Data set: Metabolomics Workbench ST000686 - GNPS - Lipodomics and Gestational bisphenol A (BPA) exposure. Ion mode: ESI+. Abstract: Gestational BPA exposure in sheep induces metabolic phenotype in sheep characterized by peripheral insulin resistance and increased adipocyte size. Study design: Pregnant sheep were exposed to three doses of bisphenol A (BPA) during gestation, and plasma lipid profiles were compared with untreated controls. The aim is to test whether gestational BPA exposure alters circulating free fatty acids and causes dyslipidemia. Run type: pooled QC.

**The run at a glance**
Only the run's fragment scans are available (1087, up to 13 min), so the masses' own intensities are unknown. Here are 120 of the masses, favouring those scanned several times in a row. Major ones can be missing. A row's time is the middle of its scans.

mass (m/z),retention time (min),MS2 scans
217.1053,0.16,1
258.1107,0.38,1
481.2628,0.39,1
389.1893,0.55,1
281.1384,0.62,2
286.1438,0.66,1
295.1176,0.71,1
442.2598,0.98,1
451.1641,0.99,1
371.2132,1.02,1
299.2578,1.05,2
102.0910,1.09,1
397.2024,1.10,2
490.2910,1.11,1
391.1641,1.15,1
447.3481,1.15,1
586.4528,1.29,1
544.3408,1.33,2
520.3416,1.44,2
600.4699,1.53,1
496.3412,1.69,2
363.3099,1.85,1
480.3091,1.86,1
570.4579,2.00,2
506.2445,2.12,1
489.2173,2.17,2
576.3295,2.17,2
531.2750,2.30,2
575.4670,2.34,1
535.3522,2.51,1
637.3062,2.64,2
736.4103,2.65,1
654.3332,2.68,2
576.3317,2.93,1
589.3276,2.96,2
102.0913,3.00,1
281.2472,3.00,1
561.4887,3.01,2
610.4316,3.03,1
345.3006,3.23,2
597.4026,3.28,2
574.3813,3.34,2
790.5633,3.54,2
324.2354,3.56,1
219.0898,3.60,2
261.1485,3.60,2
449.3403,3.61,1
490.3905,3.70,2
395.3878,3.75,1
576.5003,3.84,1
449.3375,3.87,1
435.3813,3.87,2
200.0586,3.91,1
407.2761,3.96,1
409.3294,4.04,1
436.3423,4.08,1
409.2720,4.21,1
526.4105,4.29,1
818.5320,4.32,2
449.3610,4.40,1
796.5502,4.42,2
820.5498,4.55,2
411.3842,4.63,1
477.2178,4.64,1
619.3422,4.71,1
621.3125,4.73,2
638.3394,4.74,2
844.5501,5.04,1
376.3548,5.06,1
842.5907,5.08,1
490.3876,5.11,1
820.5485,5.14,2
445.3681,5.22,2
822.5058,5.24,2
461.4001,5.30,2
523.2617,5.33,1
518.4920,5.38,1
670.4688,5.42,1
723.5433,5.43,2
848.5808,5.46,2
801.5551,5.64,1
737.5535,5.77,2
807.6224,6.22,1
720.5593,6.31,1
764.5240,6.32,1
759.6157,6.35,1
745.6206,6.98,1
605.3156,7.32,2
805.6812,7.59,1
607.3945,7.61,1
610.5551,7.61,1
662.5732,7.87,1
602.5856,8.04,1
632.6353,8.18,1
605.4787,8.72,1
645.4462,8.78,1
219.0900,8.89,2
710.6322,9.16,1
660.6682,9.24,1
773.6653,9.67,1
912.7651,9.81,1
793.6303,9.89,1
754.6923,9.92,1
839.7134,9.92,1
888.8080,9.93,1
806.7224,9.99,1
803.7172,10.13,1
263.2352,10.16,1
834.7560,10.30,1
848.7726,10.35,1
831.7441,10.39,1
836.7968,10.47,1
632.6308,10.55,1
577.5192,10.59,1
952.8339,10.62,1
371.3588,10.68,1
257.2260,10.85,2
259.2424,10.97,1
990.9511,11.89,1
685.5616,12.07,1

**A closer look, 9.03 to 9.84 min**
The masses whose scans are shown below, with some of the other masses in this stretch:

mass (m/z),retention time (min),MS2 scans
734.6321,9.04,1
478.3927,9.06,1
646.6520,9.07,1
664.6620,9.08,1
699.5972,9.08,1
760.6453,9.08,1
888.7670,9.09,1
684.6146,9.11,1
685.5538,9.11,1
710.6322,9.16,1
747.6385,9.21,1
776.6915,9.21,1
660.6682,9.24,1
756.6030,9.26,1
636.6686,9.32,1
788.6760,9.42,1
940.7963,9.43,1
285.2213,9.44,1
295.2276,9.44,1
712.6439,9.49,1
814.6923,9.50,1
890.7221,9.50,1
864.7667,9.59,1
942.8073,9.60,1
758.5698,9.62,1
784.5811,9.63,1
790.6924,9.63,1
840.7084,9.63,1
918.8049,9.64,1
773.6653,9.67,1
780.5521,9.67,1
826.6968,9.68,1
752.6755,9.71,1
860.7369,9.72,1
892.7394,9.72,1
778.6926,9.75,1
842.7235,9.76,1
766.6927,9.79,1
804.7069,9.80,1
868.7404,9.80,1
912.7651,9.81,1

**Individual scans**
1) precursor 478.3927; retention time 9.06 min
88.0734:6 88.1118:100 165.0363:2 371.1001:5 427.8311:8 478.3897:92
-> Tentative composition C29H52NO4+. This scan alone may not settle the call.
Annotated peaks:
- 88.1118 = C5H14N+
- 478.3897 = C29H52NO4+ (precursor)

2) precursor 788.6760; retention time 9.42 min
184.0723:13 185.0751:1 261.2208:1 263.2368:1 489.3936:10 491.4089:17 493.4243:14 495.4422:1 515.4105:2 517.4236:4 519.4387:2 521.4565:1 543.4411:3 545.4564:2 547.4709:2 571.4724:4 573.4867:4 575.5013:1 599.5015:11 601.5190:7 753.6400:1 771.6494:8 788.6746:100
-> [M+NH4]+ of TG 46:4, C49H86O6 (rule-based lipid annotation).
Annotated peaks:
- 261.2208 = C18H29O+
- 263.2368 = C18H31O+
- 489.3936 = C31H53O4+
- 491.4089 = C31H55O4+
- 493.4243 = C31H57O4+
- 515.4105 = C33H55O4+
- 517.4236 = C33H57O4+
- 519.4387 = C33H59O4+
- 543.4411 = C35H59O4+
- 545.4564 = C35H61O4+
- 547.4709 = C35H63O4+
- 571.4724 = C37H63O4+
- 573.4867 = C37H65O4+
- 575.5013 = C37H67O4+
- 599.5015 = C39H67O4+
- 601.5190 = C39H69O4+
- 753.6400 = C49H85O5+ (loss of H2O + NH3)
- 771.6494 = C49H87O6+ (loss of NH3)
- 788.6746 = C49H90NO6+ (precursor)

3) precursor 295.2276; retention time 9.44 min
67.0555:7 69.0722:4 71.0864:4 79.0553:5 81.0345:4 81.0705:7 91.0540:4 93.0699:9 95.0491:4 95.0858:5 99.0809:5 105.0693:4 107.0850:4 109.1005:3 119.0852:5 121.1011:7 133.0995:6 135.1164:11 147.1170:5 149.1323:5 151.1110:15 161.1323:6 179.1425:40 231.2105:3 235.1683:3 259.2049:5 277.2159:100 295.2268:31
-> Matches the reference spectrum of FA 18:3;O: C18H30O3, ion [M+H]+. Class: fatty acid.
Annotated peaks:
- 81.0705 = C6H9+
- 91.0540 = C7H7+
- 93.0699 = C7H9+
- 95.0858 = C7H11+
- 99.0809 = C6H11O+
- 105.0693 = C8H9+
- 107.0850 = C8H11+
- 109.1005 = C8H13+
- 119.0852 = C9H11+
- 121.1011 = C9H13+
- 135.1164 = C10H15+
- 147.1170 = C11H15+
- 149.1323 = C11H17+
- 151.1110 = C10H15O+
- 161.1323 = C12H17+
- 179.1425 = C12H19O+
- 231.2105 = C17H27+ (loss of CH2O2 + H2O)
- 235.1683 = C15H23O2+ (loss of C3H8O)
- 259.2049 = C18H27O+ (loss of 2 H2O)
- 277.2159 = C18H29O2+ (loss of H2O)
- 295.2268 = C18H31O3+ (precursor)

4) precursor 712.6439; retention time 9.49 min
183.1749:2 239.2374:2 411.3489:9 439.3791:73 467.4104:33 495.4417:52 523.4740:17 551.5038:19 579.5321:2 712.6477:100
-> Level 3: TG 40:0 | C43H82O6 | [M+NH4]+.
Annotated peaks:
- 439.3791 = C27H51O4+
- 467.4104 = C29H55O4+
- 495.4417 = C31H59O4+
- 523.4740 = C33H63O4+
- 551.5038 = C35H67O4+
- 712.6477 = C43H86NO6+ (precursor)

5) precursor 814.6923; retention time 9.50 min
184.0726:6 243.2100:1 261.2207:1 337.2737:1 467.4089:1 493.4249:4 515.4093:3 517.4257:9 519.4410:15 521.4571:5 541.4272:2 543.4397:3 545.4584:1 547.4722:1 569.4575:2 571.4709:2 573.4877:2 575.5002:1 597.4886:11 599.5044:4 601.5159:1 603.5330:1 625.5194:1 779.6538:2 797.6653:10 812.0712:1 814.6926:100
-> Lipid: TG 48:5 (C51H88O6, [M+NH4]+).
Annotated peaks:
- 243.2100 = C18H27+
- 261.2207 = C18H29O+
- 337.2737 = C21H37O3+
- 467.4089 = C29H55O4+
- 493.4249 = C31H57O4+
- 515.4093 = C33H55O4+
- 517.4257 = C33H57O4+
- 519.4410 = C33H59O4+
- 521.4571 = C33H61O4+
- 541.4272 = C35H57O4+
- 543.4397 = C35H59O4+
- 545.4584 = C35H61O4+
- 547.4722 = C35H63O4+
- 569.4575 = C37H61O4+
- 571.4709 = C37H63O4+
- 573.4877 = C37H65O4+
- 575.5002 = C37H67O4+
- 597.4886 = C39H65O4+
- 599.5044 = C39H67O4+
- 601.5159 = C39H69O4+
- 625.5194 = C41H69O4+
- 779.6538 = C51H87O5+ (loss of H2O + NH3)
- 797.6653 = C51H89O6+ (loss of NH3)
- 814.6926 = C51H92NO6+ (precursor)

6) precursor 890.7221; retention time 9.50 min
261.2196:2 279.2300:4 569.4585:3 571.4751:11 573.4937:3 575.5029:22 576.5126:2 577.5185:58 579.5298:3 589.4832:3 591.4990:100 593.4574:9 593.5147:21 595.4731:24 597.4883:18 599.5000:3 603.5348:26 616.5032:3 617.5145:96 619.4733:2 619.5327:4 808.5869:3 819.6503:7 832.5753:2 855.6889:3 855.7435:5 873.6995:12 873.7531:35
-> [M+NH4]+ of TG 54:9, C57H92O6 (rule-based lipid annotation).
Annotated peaks:
- 571.4751 = C40H61NO+•
- 575.5029 = C37H67O4+
- 577.5185 = C37H69O4+
- 591.4990 = C37H67O5+
- 593.4574 = C39H61O4+
- 593.5147 = C37H69O5+
- 595.4731 = C39H63O4+
- 597.4883 = C39H65O4+
- 603.5348 = C39H71O4+
- 617.5145 = C39H69O5+
- 819.6503 = C53H87O6+ (loss of C4H9N)
- 873.6995 = C57H93O6+ (loss of NH3)

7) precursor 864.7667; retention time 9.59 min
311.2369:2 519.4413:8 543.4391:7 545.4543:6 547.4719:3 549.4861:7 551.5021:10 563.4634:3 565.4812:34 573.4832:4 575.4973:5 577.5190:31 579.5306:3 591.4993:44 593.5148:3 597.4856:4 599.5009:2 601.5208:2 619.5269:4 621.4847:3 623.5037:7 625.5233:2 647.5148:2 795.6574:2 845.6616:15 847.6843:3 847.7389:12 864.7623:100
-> Tentative composition C53H102NO7+.
Annotated peaks:
- 311.2369 = C22H31O+
- 519.4413 = C33H59O4+
- 547.4719 = C35H63O4+
- 549.4861 = C35H65O4+
- 551.5021 = C35H67O4+
- 563.4634 = C35H63O5+
- 565.4812 = C35H65O5+
- 577.5190 = C37H69O4+
- 579.5306 = C37H71O4+
- 591.4993 = C37H67O5+
- 593.5148 = C37H69O5+
- 619.5269 = C39H71O5+
- 847.7389 = C53H99O7+ (loss of NH3)
- 864.7623 = C53H102NO7+ (precursor)

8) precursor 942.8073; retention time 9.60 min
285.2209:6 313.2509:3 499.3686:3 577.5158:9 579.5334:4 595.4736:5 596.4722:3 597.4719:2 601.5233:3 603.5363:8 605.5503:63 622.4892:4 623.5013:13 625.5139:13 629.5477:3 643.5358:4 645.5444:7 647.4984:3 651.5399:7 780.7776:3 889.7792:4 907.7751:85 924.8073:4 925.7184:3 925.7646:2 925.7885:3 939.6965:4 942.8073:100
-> Tentative composition C59H108NO7+.
Annotated peaks:
- 285.2209 = C20H29O+
- 577.5158 = C37H69O4+
- 579.5334 = C37H71O4+
- 603.5363 = C39H71O4+
- 605.5503 = C39H73O4+
- 645.5444 = C41H73O5+
- 889.7792 = C56H105O7+ (loss of C3H3N)
- 907.7751 = C59H103O6+ (loss of H2O + NH3)
- 925.7885 = C59H105O7+ (loss of NH3)
- 942.8073 = C59H108NO7+ (precursor)

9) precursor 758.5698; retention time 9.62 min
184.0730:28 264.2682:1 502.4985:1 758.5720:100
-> C42H81NO8P+; most likely C42H80NO8P as [M+H]+. No structure assigned. Likely class: Glycerophospholipids.
Annotated peaks:
- 184.0730 = C5H15NO4P+
- 758.5720 = C42H81NO8P+ (precursor)

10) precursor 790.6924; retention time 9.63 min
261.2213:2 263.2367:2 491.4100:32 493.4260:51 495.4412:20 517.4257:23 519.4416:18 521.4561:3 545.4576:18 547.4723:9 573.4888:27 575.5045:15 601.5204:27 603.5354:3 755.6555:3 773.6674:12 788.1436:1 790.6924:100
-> triacylglycerol; TG 46:3; C49H88O6; [M+NH4]+.
Annotated peaks:
- 261.2213 = C18H29O+
- 263.2367 = C18H31O+
- 491.4100 = C31H55O4+
- 493.4260 = C31H57O4+
- 495.4412 = C31H59O4+
- 517.4257 = C33H57O4+
- 519.4416 = C33H59O4+
- 521.4561 = C33H61O4+
- 545.4576 = C35H61O4+
- 547.4723 = C35H63O4+
- 573.4888 = C37H65O4+
- 575.5045 = C37H67O4+
- 601.5204 = C39H69O4+
- 603.5354 = C39H71O4+
- 755.6555 = C49H87O5+ (loss of H2O + NH3)
- 773.6674 = C49H89O6+ (loss of NH3)
- 790.6924 = C49H92NO6+ (precursor)

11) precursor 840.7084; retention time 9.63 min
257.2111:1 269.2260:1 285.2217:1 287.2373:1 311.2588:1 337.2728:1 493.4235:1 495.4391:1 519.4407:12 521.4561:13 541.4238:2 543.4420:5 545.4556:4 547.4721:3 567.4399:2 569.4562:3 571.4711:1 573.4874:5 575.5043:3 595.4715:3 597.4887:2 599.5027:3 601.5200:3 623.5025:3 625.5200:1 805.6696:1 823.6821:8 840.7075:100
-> [M+NH4]+ of TG 50:6, C53H90O6 (rule-based lipid annotation). Sum composition; the individual chains are not resolved.
Annotated peaks:
- 257.2111 = C15H29O3+
- 269.2260 = C20H29+
- 285.2217 = C20H29O+
- 287.2373 = C20H31O+
- 311.2588 = C19H35O3+
- 337.2728 = C21H37O3+
- 493.4235 = C31H57O4+
- 495.4391 = C31H59O4+
- 519.4407 = C33H59O4+
- 521.4561 = C33H61O4+
- 541.4238 = C35H57O4+
- 543.4420 = C35H59O4+
- 545.4556 = C35H61O4+
- 547.4721 = C35H63O4+
- 567.4399 = C37H59O4+
- 569.4562 = C37H61O4+
- 571.4711 = C37H63O4+
- 573.4874 = C37H65O4+
- 575.5043 = C37H67O4+
- 595.4715 = C39H63O4+
- 597.4887 = C39H65O4+
- 599.5027 = C39H67O4+
- 601.5200 = C39H69O4+
- 623.5025 = C41H67O4+
- 625.5200 = C41H69O4+
- 805.6696 = C53H89O5+ (loss of H2O + NH3)
- 823.6821 = C53H91O6+ (loss of NH3)
- 840.7075 = C53H94NO6+ (precursor)

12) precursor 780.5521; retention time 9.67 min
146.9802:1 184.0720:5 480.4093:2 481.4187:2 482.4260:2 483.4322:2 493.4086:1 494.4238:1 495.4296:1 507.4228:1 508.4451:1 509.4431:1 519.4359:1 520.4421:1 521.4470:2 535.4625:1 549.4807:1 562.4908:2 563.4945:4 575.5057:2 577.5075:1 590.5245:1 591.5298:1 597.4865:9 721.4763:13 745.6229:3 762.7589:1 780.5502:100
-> Appears at about the same time as scan 9, and the two masses fit one molecule, C42H80NO8P, as [M+H]+ there and [M+Na]+ here. Likely the lipid PC 34:2 (C42H80NO8P, [M+Na]+). This ion alone may not settle the call.
Annotated peaks:
- 519.4359 = C31H60NaO4+
- 591.5298 = C36H72NaO4+
- 721.4763 = C39H71NaO8P+ (loss of C3H9N)
- 780.5502 = C42H80NNaO8P+ (precursor)

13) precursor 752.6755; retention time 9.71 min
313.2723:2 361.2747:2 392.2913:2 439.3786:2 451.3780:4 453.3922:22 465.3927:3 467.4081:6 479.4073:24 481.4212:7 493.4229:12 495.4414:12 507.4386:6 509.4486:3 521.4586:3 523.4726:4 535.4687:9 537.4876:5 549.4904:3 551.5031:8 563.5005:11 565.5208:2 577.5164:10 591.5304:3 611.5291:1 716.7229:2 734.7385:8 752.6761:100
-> [M+NH4]+ of TG 43:1, C46H86O6 (rule-based lipid annotation).
Annotated peaks:
- 313.2723 = C19H37O3+
- 361.2747 = C23H37O3+
- 439.3786 = C27H51O4+
- 451.3780 = C28H51O4+
- 453.3922 = C28H53O4+
- 465.3927 = C29H53O4+
- 467.4081 = C29H55O4+
- 479.4073 = C30H55O4+
- 493.4229 = C31H57O4+
- 495.4414 = C31H59O4+
- 507.4386 = C32H59O4+
- 521.4586 = C33H61O4+
- 523.4726 = C33H63O4+
- 535.4687 = C34H63O4+
- 537.4876 = C34H65O4+
- 551.5031 = C35H67O4+
- 563.5005 = C36H67O4+
- 565.5208 = C36H69O4+
- 577.5164 = C37H69O4+
- 591.5304 = C38H71O4+
- 752.6761 = C46H90NO6+ (precursor)

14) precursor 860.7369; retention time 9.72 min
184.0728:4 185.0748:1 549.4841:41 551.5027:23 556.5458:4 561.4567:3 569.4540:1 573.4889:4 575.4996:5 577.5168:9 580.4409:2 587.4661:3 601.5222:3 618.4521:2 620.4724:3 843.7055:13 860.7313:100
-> C53H98NO7+; most likely C53H94O7 as [M+NH4]+. No structure assigned.
Annotated peaks:
- 549.4841 = C35H65O4+
- 551.5027 = C35H67O4+
- 556.5458 = C38H70NO+
- 573.4889 = C37H65O4+
- 575.4996 = C37H67O4+
- 577.5168 = C37H69O4+
- 587.4661 = C37H63O5+
- 843.7055 = C53H95O7+ (loss of NH3)
- 860.7313 = C53H98NO7+ (precursor)

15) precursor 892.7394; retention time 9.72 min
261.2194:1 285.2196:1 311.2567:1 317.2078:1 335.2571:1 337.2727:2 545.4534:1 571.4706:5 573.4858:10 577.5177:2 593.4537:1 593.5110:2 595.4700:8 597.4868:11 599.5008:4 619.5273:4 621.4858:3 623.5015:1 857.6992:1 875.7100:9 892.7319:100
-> Lipid: TG 54:8 (C57H94O6, [M+NH4]+).
Annotated peaks:
- 261.2194 = C18H29O+
- 285.2196 = C20H29O+
- 311.2567 = C19H35O3+
- 335.2571 = C21H35O3+
- 337.2727 = C21H37O3+
- 545.4534 = C35H61O4+
- 571.4706 = C37H63O4+
- 573.4858 = C37H65O4+
- 577.5177 = C37H69O4+
- 593.4537 = C39H61O4+
- 593.5110 = C37H69O5+
- 595.4700 = C39H63O4+
- 597.4868 = C39H65O4+
- 599.5008 = C39H67O4+
- 619.5273 = C39H71O5+
- 621.4858 = C41H65O4+
- 623.5015 = C41H67O4+
- 857.6992 = C57H93O5+ (loss of H2O + NH3)
- 875.7100 = C57H95O6+ (loss of NH3)
- 892.7319 = C57H98NO6+ (precursor)

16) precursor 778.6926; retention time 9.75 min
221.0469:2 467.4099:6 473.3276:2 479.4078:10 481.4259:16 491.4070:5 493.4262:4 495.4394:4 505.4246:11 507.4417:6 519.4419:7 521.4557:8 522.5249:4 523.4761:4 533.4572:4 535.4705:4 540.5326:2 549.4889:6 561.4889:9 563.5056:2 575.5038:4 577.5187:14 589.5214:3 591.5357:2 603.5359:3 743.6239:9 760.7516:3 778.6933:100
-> The ion is C48H92NO6+. Likely class: Glycerolipids.
Annotated peaks:
- 467.4099 = C29H55O4+
- 479.4078 = C30H55O4+
- 481.4259 = C30H57O4+
- 491.4070 = C31H55O4+
- 493.4262 = C31H57O4+
- 495.4394 = C31H59O4+
- 505.4246 = C32H57O4+
- 507.4417 = C32H59O4+
- 519.4419 = C33H59O4+
- 521.4557 = C33H61O4+
- 522.5249 = C34H68NO2+
- 533.4572 = C34H61O4+
- 535.4705 = C34H63O4+
- 540.5326 = C34H70NO3+
- 549.4889 = C35H65O4+
- 561.4889 = C36H65O4+
- 563.5056 = C36H67O4+
- 575.5038 = C37H67O4+
- 577.5187 = C37H69O4+
- 589.5214 = C38H69O4+
- 591.5357 = C38H71O4+
- 603.5359 = C39H71O4+
- 778.6933 = C48H92NO6+ (precursor)

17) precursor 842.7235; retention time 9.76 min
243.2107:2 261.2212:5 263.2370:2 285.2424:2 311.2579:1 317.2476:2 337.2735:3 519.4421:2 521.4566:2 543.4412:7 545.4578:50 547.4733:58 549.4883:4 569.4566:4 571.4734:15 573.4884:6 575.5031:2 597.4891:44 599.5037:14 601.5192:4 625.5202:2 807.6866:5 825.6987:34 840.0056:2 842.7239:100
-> Level 3: TG 50:5 | C53H92O6 | [M+NH4]+.
Annotated peaks:
- 261.2212 = C18H29O+
- 337.2735 = C21H37O3+
- 543.4412 = C35H59O4+
- 545.4578 = C35H61O4+
- 547.4733 = C35H63O4+
- 549.4883 = C35H65O4+
- 569.4566 = C37H61O4+
- 571.4734 = C37H63O4+
- 573.4884 = C37H65O4+
- 597.4891 = C39H65O4+
- 599.5037 = C39H67O4+
- 601.5192 = C39H69O4+
- 807.6866 = C53H91O5+ (loss of H2O + NH3)
- 825.6987 = C53H93O6+ (loss of NH3)
- 842.7239 = C53H96NO6+ (precursor)

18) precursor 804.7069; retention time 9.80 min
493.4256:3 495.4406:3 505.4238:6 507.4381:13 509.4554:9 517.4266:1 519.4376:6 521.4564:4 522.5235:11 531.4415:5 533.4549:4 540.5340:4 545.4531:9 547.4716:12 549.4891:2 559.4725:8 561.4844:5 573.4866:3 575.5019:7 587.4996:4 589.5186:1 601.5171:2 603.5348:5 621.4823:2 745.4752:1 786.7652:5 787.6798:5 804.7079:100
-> The ion is C50H94NO6+. Likely class: Glycerolipids.
Annotated peaks:
- 493.4256 = C31H57O4+
- 495.4406 = C31H59O4+
- 505.4238 = C32H57O4+
- 507.4381 = C32H59O4+
- 509.4554 = C32H61O4+
- 517.4266 = C33H57O4+
- 519.4376 = C33H59O4+
- 521.4564 = C33H61O4+
- 522.5235 = C34H68NO2+
- 531.4415 = C34H59O4+
- 533.4549 = C34H61O4+
- 540.5340 = C34H70NO3+
- 545.4531 = C35H61O4+
- 547.4716 = C35H63O4+
- 549.4891 = C35H65O4+
- 559.4725 = C36H63O4+
- 561.4844 = C36H65O4+
- 573.4866 = C37H65O4+
- 575.5019 = C37H67O4+
- 587.4996 = C38H67O4+
- 589.5186 = C38H69O4+
- 601.5171 = C39H69O4+
- 603.5348 = C39H71O4+
- 787.6798 = C50H91O6+ (loss of NH3)
- 804.7079 = C50H94NO6+ (precursor)

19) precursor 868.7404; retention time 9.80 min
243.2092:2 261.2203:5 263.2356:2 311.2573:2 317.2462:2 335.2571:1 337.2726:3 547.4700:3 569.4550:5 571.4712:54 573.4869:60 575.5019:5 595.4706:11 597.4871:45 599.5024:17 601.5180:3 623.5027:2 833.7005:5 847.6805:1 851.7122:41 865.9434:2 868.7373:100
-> triacylglycerol; TG 52:6; C55H94O6; [M+NH4]+. Only the total of carbons and double bonds is known.
Annotated peaks:
- 261.2203 = C18H29O+
- 337.2726 = C21H37O3+
- 547.4700 = C35H63O4+
- 569.4550 = C37H61O4+
- 571.4712 = C37H63O4+
- 573.4869 = C37H65O4+
- 575.5019 = C37H67O4+
- 595.4706 = C39H63O4+
- 597.4871 = C39H65O4+
- 599.5024 = C39H67O4+
- 601.5180 = C39H69O4+
- 833.7005 = C55H93O5+ (loss of H2O + NH3)
- 851.7122 = C55H95O6+ (loss of NH3)
- 868.7373 = C55H98NO6+ (precursor)

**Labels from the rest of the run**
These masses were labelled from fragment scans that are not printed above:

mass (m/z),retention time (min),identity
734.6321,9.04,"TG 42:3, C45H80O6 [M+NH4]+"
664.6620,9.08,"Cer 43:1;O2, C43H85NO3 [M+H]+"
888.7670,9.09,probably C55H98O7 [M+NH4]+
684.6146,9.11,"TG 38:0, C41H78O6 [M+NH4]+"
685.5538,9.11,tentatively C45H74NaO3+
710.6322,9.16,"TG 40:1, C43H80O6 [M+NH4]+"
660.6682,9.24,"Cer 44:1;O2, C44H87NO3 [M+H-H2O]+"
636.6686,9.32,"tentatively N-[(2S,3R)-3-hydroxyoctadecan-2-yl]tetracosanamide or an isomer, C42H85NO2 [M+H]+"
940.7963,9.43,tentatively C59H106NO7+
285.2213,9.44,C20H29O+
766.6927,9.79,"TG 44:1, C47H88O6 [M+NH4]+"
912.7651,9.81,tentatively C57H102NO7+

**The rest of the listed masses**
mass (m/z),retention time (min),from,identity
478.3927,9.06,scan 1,tentatively C29H52NO4+
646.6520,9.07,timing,probably [M+H-H2O]+ of the molecule that gives 664.6620 (Cer 43:1;O2)
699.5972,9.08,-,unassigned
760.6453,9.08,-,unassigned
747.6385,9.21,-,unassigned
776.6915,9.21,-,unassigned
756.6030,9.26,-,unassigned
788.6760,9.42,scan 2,"TG 46:4, C49H86O6 [M+NH4]+"
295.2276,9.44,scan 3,"putatively FA 18:3;O, C18H30O3 [M+H]+"
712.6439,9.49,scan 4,"TG 40:0, C43H82O6 [M+NH4]+"
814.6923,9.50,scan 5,"TG 48:5, C51H88O6 [M+NH4]+"
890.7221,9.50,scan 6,"TG 54:9, C57H92O6 [M+NH4]+"
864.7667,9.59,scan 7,tentatively C53H102NO7+
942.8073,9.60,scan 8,tentatively C59H108NO7+
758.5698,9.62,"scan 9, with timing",probably [M+H]+ of the molecule that gives 780.5521 (likely PC 34:2)
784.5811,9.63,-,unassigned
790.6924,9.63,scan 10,"TG 46:3, C49H88O6 [M+NH4]+"
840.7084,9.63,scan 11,"TG 50:6, C53H90O6 [M+NH4]+"
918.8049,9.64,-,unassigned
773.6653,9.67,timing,probably [M+H]+ of the molecule that gives 790.6924 (TG 46:3)
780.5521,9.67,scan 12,"likely PC 34:2, C42H80NO8P [M+Na]+"
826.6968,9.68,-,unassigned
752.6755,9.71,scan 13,"TG 43:1, C46H86O6 [M+NH4]+"
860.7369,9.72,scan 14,probably C53H94O7 [M+NH4]+
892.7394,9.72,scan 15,"TG 54:8, C57H94O6 [M+NH4]+"
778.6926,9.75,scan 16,C48H92NO6+
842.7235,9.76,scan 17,"TG 50:5, C53H92O6 [M+NH4]+"
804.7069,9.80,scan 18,C50H94NO6+
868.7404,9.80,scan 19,"TG 52:6, C55H94O6 [M+NH4]+"

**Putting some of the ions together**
- At 9.08 min, 2 masses probably come from one molecule, Cer 43:1;O2 (C43H85NO3): 664.6620 [M+H]+ and 646.6520 [M+H-H2O]+.
- At 9.63 min, 2 masses probably come from one molecule, TG 46:3 (C49H88O6): 790.6924 [M+NH4]+ and 773.6653 [M+H]+.
- At 9.67 min, 2 masses probably come from one molecule, likely PC 34:2 (C42H80NO8P): 780.5521 [M+Na]+ and 758.5698 [M+H]+.